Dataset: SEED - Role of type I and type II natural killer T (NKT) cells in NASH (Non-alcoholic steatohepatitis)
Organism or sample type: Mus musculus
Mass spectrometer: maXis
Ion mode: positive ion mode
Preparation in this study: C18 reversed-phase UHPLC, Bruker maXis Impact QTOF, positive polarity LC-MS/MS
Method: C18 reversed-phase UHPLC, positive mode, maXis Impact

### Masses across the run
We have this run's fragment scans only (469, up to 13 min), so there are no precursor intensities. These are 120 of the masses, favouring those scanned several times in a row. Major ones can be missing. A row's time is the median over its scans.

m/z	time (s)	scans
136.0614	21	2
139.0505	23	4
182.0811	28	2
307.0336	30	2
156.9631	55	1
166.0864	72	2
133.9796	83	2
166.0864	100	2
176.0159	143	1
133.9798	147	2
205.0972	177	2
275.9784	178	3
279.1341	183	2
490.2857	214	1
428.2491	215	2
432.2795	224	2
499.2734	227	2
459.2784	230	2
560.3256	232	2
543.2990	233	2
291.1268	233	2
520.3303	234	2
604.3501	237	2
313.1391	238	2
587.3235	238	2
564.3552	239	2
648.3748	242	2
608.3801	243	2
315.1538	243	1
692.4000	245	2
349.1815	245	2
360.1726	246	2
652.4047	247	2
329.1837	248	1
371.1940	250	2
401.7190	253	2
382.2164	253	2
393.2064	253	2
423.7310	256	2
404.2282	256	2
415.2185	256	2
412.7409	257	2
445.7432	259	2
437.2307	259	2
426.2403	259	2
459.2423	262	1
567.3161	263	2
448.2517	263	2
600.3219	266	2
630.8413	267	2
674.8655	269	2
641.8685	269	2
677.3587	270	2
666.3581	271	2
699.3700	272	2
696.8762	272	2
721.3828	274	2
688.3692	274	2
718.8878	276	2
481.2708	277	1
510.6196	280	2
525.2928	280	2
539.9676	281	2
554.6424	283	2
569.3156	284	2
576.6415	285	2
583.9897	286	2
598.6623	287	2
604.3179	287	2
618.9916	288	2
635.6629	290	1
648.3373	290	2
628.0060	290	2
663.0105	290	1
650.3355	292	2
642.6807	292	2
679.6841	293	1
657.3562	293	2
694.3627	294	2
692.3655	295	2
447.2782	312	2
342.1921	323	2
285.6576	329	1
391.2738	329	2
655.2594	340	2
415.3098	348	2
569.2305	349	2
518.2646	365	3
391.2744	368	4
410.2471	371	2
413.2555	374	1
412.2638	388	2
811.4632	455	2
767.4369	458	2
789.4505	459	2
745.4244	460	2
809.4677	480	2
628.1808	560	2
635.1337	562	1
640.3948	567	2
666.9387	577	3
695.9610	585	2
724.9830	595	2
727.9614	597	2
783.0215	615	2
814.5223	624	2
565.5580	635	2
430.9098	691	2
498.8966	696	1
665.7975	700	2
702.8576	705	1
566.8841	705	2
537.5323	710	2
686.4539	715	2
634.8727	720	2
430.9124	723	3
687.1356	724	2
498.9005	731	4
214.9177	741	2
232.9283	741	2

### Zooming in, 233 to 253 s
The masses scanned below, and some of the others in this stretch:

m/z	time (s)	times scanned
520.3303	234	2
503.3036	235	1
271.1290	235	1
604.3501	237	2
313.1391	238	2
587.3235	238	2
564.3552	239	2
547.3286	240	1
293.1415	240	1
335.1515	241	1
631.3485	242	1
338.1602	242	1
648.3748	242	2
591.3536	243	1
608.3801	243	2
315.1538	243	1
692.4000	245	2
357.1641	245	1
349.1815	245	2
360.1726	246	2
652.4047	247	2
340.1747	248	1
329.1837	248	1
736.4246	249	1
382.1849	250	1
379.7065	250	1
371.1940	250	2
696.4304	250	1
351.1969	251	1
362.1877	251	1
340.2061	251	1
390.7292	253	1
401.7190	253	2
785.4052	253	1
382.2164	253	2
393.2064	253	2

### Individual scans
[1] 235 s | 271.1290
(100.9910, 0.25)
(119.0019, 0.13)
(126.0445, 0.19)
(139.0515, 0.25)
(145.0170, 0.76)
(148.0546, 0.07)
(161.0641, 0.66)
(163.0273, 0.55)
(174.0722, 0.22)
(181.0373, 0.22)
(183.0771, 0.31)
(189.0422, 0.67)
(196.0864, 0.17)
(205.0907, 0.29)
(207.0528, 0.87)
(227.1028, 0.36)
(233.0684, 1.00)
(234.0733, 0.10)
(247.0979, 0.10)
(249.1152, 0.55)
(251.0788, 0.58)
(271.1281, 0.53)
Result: Reads as calcium adduct ion (CaC9H24N2O3Na+).

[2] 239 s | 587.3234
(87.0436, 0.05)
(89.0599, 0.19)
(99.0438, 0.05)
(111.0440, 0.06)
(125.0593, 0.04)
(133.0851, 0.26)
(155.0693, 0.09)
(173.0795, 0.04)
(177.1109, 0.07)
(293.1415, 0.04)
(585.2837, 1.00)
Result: Best ion formula, uncertain: C26H51O14+. Much of the strong signal is not assigned to this ion.

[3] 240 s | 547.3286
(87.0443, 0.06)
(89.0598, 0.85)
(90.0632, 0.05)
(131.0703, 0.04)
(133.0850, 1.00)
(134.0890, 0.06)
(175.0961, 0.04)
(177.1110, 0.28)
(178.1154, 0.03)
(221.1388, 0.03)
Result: Likely dodecaethylene glycol, OCCOCCOCCOCCOCCOCCOCCOCCOCCOCCOCCOCCO (C24H50O13, [M+H]+). Class: Organooxygen compounds.
Ranked candidates for C24H50O13 [M+H]+: 0.83 dodecaethylene glycol, OCCOCCOCCOCCOCCOCCOCCOCCOCCOCCOCCOCCO | 0.17 other
Peak formulas, by exact mass: 87.0443 = C4H7O2+ | 89.0598 = C4H9O2+ | 131.0703 = C6H11O3+ | 175.0961 = C8H15O4+

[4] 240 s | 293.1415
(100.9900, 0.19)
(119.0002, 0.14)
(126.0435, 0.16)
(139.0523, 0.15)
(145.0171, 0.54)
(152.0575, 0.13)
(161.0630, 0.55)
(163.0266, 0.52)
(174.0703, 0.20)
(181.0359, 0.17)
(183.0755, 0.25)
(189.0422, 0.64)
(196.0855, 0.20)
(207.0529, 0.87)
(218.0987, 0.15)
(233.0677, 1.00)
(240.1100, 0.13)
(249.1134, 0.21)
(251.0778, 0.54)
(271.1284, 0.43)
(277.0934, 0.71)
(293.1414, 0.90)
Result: Reads as calcium adduct ion (CaC15H25O3+).

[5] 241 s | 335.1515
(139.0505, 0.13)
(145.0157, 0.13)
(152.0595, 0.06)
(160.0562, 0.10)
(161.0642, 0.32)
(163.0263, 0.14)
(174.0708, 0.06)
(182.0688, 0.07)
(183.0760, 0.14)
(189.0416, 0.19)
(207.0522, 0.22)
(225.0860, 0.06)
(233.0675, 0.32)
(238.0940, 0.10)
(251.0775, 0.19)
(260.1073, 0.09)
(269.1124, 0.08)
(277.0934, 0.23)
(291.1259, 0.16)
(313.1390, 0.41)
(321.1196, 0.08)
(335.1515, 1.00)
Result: Likely metal adduct ion.

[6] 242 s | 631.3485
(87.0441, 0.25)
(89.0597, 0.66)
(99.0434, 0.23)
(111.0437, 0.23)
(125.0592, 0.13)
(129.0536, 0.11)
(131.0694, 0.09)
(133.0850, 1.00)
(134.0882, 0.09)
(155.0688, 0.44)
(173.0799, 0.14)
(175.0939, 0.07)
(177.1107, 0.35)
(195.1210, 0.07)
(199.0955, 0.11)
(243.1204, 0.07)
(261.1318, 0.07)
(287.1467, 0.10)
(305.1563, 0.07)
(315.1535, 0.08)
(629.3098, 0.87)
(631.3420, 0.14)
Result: C28H55O15+; most likely C28H54O15 as [M+H]+. No structure assigned.
Peak formulas, by exact mass: 87.0441 = C4H7O2+ | 89.0597 = C4H9O2+ | 99.0434 = C5H7O2+ | 111.0437 = C6H7O2+ | 125.0592 = C7H9O2+ | 129.0536 = C6H9O3+ | 131.0694 = C6H11O3+ | 173.0799 = C8H13O4+ | 199.0955 = C10H15O4+ | 261.1318 = C12H21O6+

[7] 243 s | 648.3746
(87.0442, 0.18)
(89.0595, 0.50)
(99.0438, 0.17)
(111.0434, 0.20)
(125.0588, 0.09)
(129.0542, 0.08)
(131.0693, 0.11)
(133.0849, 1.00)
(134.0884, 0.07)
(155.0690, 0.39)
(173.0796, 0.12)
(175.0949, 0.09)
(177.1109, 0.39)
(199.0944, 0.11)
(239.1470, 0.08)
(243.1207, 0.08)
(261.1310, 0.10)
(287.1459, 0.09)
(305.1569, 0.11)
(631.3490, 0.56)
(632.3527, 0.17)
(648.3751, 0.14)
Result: Appears at about the same time as scan 6, and the two masses fit one molecule, C28H54O15, as [M+H]+ there and [M+NH4]+ here. Going by this scan only: Neutral losses: NH3 to 631.3490. Small ions: 89.0595 C4H9O2+, 87.0442 C4H7O2+.

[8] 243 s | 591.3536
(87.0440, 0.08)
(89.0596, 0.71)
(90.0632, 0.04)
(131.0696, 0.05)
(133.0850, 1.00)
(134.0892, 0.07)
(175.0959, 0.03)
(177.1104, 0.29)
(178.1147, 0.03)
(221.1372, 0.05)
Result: Small ions: 89.0596 C4H9O2+, 87.0440 C4H7O2+.

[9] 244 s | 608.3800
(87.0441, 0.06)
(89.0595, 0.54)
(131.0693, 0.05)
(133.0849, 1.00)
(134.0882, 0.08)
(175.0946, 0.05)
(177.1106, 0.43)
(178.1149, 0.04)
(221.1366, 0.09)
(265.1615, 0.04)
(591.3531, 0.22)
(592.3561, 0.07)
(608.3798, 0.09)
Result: Neutral losses: NH3 to 591.3531. Small ions: 89.0595 C4H9O2+, 87.0441 C4H7O2+.

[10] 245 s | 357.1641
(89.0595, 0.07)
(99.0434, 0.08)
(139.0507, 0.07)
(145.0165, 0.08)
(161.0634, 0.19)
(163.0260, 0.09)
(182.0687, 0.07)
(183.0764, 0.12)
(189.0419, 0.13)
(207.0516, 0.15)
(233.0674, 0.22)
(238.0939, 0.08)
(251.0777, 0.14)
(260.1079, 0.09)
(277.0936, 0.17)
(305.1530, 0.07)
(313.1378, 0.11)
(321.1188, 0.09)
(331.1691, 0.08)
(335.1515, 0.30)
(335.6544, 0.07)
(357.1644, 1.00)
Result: Small ions: 89.0595 C4H9O2+.

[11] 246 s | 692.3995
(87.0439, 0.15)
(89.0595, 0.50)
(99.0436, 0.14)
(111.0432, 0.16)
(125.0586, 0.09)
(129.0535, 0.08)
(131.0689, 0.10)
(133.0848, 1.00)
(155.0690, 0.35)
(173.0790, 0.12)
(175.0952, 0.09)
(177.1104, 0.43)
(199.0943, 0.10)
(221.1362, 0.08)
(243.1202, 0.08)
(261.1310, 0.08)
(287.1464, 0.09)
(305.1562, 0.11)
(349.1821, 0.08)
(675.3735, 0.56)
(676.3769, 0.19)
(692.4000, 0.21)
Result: Neutral losses: NH3 to 675.3735. Small ions: 89.0595 C4H9O2+, 87.0439 C4H7O2+.

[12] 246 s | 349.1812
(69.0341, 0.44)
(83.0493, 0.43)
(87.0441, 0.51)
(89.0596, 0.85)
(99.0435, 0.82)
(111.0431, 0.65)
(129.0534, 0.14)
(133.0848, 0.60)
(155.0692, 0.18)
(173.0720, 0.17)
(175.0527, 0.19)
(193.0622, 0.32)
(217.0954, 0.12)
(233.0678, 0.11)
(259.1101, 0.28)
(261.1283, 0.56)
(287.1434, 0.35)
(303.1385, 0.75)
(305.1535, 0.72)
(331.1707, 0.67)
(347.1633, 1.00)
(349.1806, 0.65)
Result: Neutral losses: H2O to 331.1707, C2H6O to 303.1385. Small ions: 89.0596 C4H9O2+, 87.0441 C4H7O2+, 69.0341 C4H5O+.

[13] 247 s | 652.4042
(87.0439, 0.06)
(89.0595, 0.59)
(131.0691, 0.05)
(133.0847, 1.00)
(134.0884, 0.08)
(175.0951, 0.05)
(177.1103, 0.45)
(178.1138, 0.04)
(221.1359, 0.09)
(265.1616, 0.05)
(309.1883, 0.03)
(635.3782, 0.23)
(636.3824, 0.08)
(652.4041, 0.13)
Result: Best ion formula, uncertain: C35H58NO10+. The call may need more than this one scan.

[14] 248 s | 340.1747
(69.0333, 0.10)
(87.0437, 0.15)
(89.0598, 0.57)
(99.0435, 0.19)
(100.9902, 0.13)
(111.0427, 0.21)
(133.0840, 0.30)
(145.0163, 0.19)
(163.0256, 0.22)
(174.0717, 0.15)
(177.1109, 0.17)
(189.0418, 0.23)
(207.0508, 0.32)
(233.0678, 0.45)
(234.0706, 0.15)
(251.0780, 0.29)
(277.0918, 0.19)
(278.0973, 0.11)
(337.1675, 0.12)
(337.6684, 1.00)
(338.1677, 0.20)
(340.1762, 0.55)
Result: Small ions: 89.0598 C4H9O2+, 87.0437 C4H7O2+.

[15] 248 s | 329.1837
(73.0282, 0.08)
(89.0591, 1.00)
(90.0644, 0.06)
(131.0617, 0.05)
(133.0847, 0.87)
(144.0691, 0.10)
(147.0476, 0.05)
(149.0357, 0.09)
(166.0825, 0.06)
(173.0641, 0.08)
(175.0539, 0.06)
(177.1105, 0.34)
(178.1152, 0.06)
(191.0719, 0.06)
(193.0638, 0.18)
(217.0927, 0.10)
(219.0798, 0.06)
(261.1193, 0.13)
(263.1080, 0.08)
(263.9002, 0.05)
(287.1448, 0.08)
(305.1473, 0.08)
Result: Small ions: 89.0591 C4H9O2+, 73.0282 C3H5O2+.

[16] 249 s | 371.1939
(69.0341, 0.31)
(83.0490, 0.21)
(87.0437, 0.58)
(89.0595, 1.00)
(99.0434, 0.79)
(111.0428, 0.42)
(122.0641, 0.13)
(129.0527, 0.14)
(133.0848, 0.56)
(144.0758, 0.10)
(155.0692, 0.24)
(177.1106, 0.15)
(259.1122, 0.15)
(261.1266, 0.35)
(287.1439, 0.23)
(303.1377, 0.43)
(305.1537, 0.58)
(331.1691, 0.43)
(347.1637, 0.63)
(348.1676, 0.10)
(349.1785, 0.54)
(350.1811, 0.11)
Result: Small ions: 144.0758 C5H10N3O2+, 89.0595 C4H9O2+, 87.0437 C4H7O2+, 69.0341 C4H5O+.

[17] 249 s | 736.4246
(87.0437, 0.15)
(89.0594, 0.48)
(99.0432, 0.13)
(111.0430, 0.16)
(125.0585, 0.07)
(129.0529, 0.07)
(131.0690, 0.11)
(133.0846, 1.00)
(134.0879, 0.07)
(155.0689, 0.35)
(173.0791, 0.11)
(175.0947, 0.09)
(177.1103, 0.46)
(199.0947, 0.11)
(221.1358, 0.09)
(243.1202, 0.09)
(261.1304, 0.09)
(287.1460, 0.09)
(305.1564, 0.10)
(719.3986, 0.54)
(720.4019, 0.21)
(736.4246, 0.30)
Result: Neutral losses: NH3 to 719.3986. Small ions: 89.0594 C4H9O2+, 87.0437 C4H7O2+.

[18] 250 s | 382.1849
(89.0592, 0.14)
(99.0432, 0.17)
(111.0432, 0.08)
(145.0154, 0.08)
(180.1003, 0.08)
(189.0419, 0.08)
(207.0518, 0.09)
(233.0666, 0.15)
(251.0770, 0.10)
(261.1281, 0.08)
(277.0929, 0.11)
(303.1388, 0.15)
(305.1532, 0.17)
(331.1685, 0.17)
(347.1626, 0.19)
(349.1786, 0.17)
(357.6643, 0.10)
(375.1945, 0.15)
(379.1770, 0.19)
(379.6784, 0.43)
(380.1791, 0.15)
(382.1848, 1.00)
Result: Small ions: 89.0592 C4H9O2+.

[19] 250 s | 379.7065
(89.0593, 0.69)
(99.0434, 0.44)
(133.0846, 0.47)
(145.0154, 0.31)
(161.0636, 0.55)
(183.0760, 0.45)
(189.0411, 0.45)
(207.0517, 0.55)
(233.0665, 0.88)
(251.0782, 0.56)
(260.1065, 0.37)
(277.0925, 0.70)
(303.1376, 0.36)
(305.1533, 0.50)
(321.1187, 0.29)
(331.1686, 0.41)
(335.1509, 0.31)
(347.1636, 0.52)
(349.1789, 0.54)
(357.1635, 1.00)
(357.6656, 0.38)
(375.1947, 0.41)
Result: Small ions: 89.0593 C4H9O2+.

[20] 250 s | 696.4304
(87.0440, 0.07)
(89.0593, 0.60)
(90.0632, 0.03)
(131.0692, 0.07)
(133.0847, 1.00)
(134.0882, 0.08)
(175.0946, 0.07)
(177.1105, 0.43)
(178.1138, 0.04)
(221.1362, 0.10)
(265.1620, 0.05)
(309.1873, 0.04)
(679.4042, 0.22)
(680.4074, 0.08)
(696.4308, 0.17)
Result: Neutral losses: NH3 to 679.4042. Small ions: 89.0593 C4H9O2+, 87.0440 C4H7O2+.

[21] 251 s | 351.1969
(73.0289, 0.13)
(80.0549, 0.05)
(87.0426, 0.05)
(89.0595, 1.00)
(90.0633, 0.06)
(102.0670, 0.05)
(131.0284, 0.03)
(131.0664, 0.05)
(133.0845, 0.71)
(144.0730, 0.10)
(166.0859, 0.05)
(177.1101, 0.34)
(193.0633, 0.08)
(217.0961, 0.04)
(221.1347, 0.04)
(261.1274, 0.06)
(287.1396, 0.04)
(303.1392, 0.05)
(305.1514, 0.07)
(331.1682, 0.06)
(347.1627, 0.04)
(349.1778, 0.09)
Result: Small ions: 89.0595 C4H9O2+, 73.0289 C3H5O2+.

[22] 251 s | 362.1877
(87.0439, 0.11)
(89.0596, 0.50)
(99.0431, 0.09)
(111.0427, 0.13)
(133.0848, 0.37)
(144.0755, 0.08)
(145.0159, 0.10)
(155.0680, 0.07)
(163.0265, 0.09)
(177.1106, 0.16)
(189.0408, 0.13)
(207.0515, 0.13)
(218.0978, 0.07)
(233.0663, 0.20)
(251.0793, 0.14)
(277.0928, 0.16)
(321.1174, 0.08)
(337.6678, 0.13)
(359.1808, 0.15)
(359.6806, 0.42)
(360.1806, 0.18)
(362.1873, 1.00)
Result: Small ions: 89.0596 C4H9O2+, 87.0439 C4H7O2+.

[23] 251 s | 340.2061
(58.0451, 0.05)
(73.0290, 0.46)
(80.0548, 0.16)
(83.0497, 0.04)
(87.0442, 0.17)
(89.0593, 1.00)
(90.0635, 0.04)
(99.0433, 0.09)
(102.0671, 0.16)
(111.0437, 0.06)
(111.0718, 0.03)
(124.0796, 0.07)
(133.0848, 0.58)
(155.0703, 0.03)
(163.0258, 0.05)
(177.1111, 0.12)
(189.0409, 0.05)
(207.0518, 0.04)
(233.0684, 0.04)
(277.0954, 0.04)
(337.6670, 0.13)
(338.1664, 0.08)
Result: Small ions: 89.0593 C4H9O2+, 87.0442 C4H7O2+, 73.0290 C3H5O2+.

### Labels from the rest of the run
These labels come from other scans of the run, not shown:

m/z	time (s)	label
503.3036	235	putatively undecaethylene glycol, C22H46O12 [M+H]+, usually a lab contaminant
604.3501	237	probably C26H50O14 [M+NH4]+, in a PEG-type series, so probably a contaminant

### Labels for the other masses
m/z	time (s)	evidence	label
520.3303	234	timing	probably [M+NH4]+ of the molecule that gives 503.3036 (putatively undecaethylene glycol), usually a lab contaminant
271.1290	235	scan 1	probably a calcium adduct ion
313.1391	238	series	probably an ethoxylated polymer, one of a series with steps of C2H4O
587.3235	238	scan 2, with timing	probably [M+H]+ of the molecule that gives 604.3501 (C26H50O14), in a PEG-type series, so probably a contaminant
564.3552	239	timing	probably [M+NH4]+ of the molecule that gives 547.3286 (likely dodecaethylene glycol), usually a lab contaminant
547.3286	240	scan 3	likely dodecaethylene glycol, C24H50O13 [M+H]+, usually a lab contaminant
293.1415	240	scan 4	probably a calcium adduct ion
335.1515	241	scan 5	probably a metal adduct ion, in a PEG-type series, so probably a contaminant
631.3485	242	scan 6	probably C28H54O15 [M+H]+, in a PEG-type series, so probably a contaminant
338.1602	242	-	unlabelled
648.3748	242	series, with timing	probably [M+NH4]+ of the molecule that gives 631.3485 (C28H54O15), in a PEG-type series, so probably a contaminant
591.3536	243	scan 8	unlabelled
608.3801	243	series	probably an ethoxylated polymer, one of a series with steps of C2H4O
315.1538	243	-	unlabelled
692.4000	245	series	probably an ethoxylated polymer, one of a series with steps of C2H4O
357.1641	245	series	probably an ethoxylated polymer, one of a series with steps of C2H4O
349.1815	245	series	probably an ethoxylated polymer, one of a series with steps of C2H4O
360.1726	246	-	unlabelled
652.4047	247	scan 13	tentatively C35H58NO10+, in a PEG-type series, so probably a contaminant
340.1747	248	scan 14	unlabelled
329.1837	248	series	probably an ethoxylated polymer, one of a series with steps of C2H4O
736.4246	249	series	probably an ethoxylated polymer, one of a series with steps of C2H4O
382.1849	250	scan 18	unlabelled
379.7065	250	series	probably an ethoxylated polymer, one of a series with steps of C2H4O
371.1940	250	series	probably an ethoxylated polymer, one of a series with steps of C2H4O
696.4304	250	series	probably an ethoxylated polymer, one of a series with steps of C2H4O
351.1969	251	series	probably an ethoxylated polymer, one of a series with steps of C2H4O
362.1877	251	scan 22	unlabelled
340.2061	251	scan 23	unlabelled
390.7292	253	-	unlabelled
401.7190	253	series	probably an ethoxylated polymer, one of a series with steps of C2H4O
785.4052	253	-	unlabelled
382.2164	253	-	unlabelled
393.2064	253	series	probably an ethoxylated polymer, one of a series with steps of C2H4O

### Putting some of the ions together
- At 235 s, 2 masses probably come from one molecule, putatively undecaethylene glycol (C22H46O12), usually a lab contaminant: 503.3036 [M+H]+ and 520.3303 [M+NH4]+.
- At 237 s, 2 masses probably come from one molecule, C26H50O14, in a PEG-type series, so probably a contaminant: 604.3501 [M+NH4]+ and 587.3235 [M+H]+.
- At 240 s, 2 masses probably come from one molecule, likely dodecaethylene glycol (C24H50O13), usually a lab contaminant: 547.3286 [M+H]+ and 564.3552 [M+NH4]+.
- At 242 s, 2 masses probably come from one molecule, C28H54O15, in a PEG-type series, so probably a contaminant: 631.3485 [M+H]+ and 648.3748 [M+NH4]+.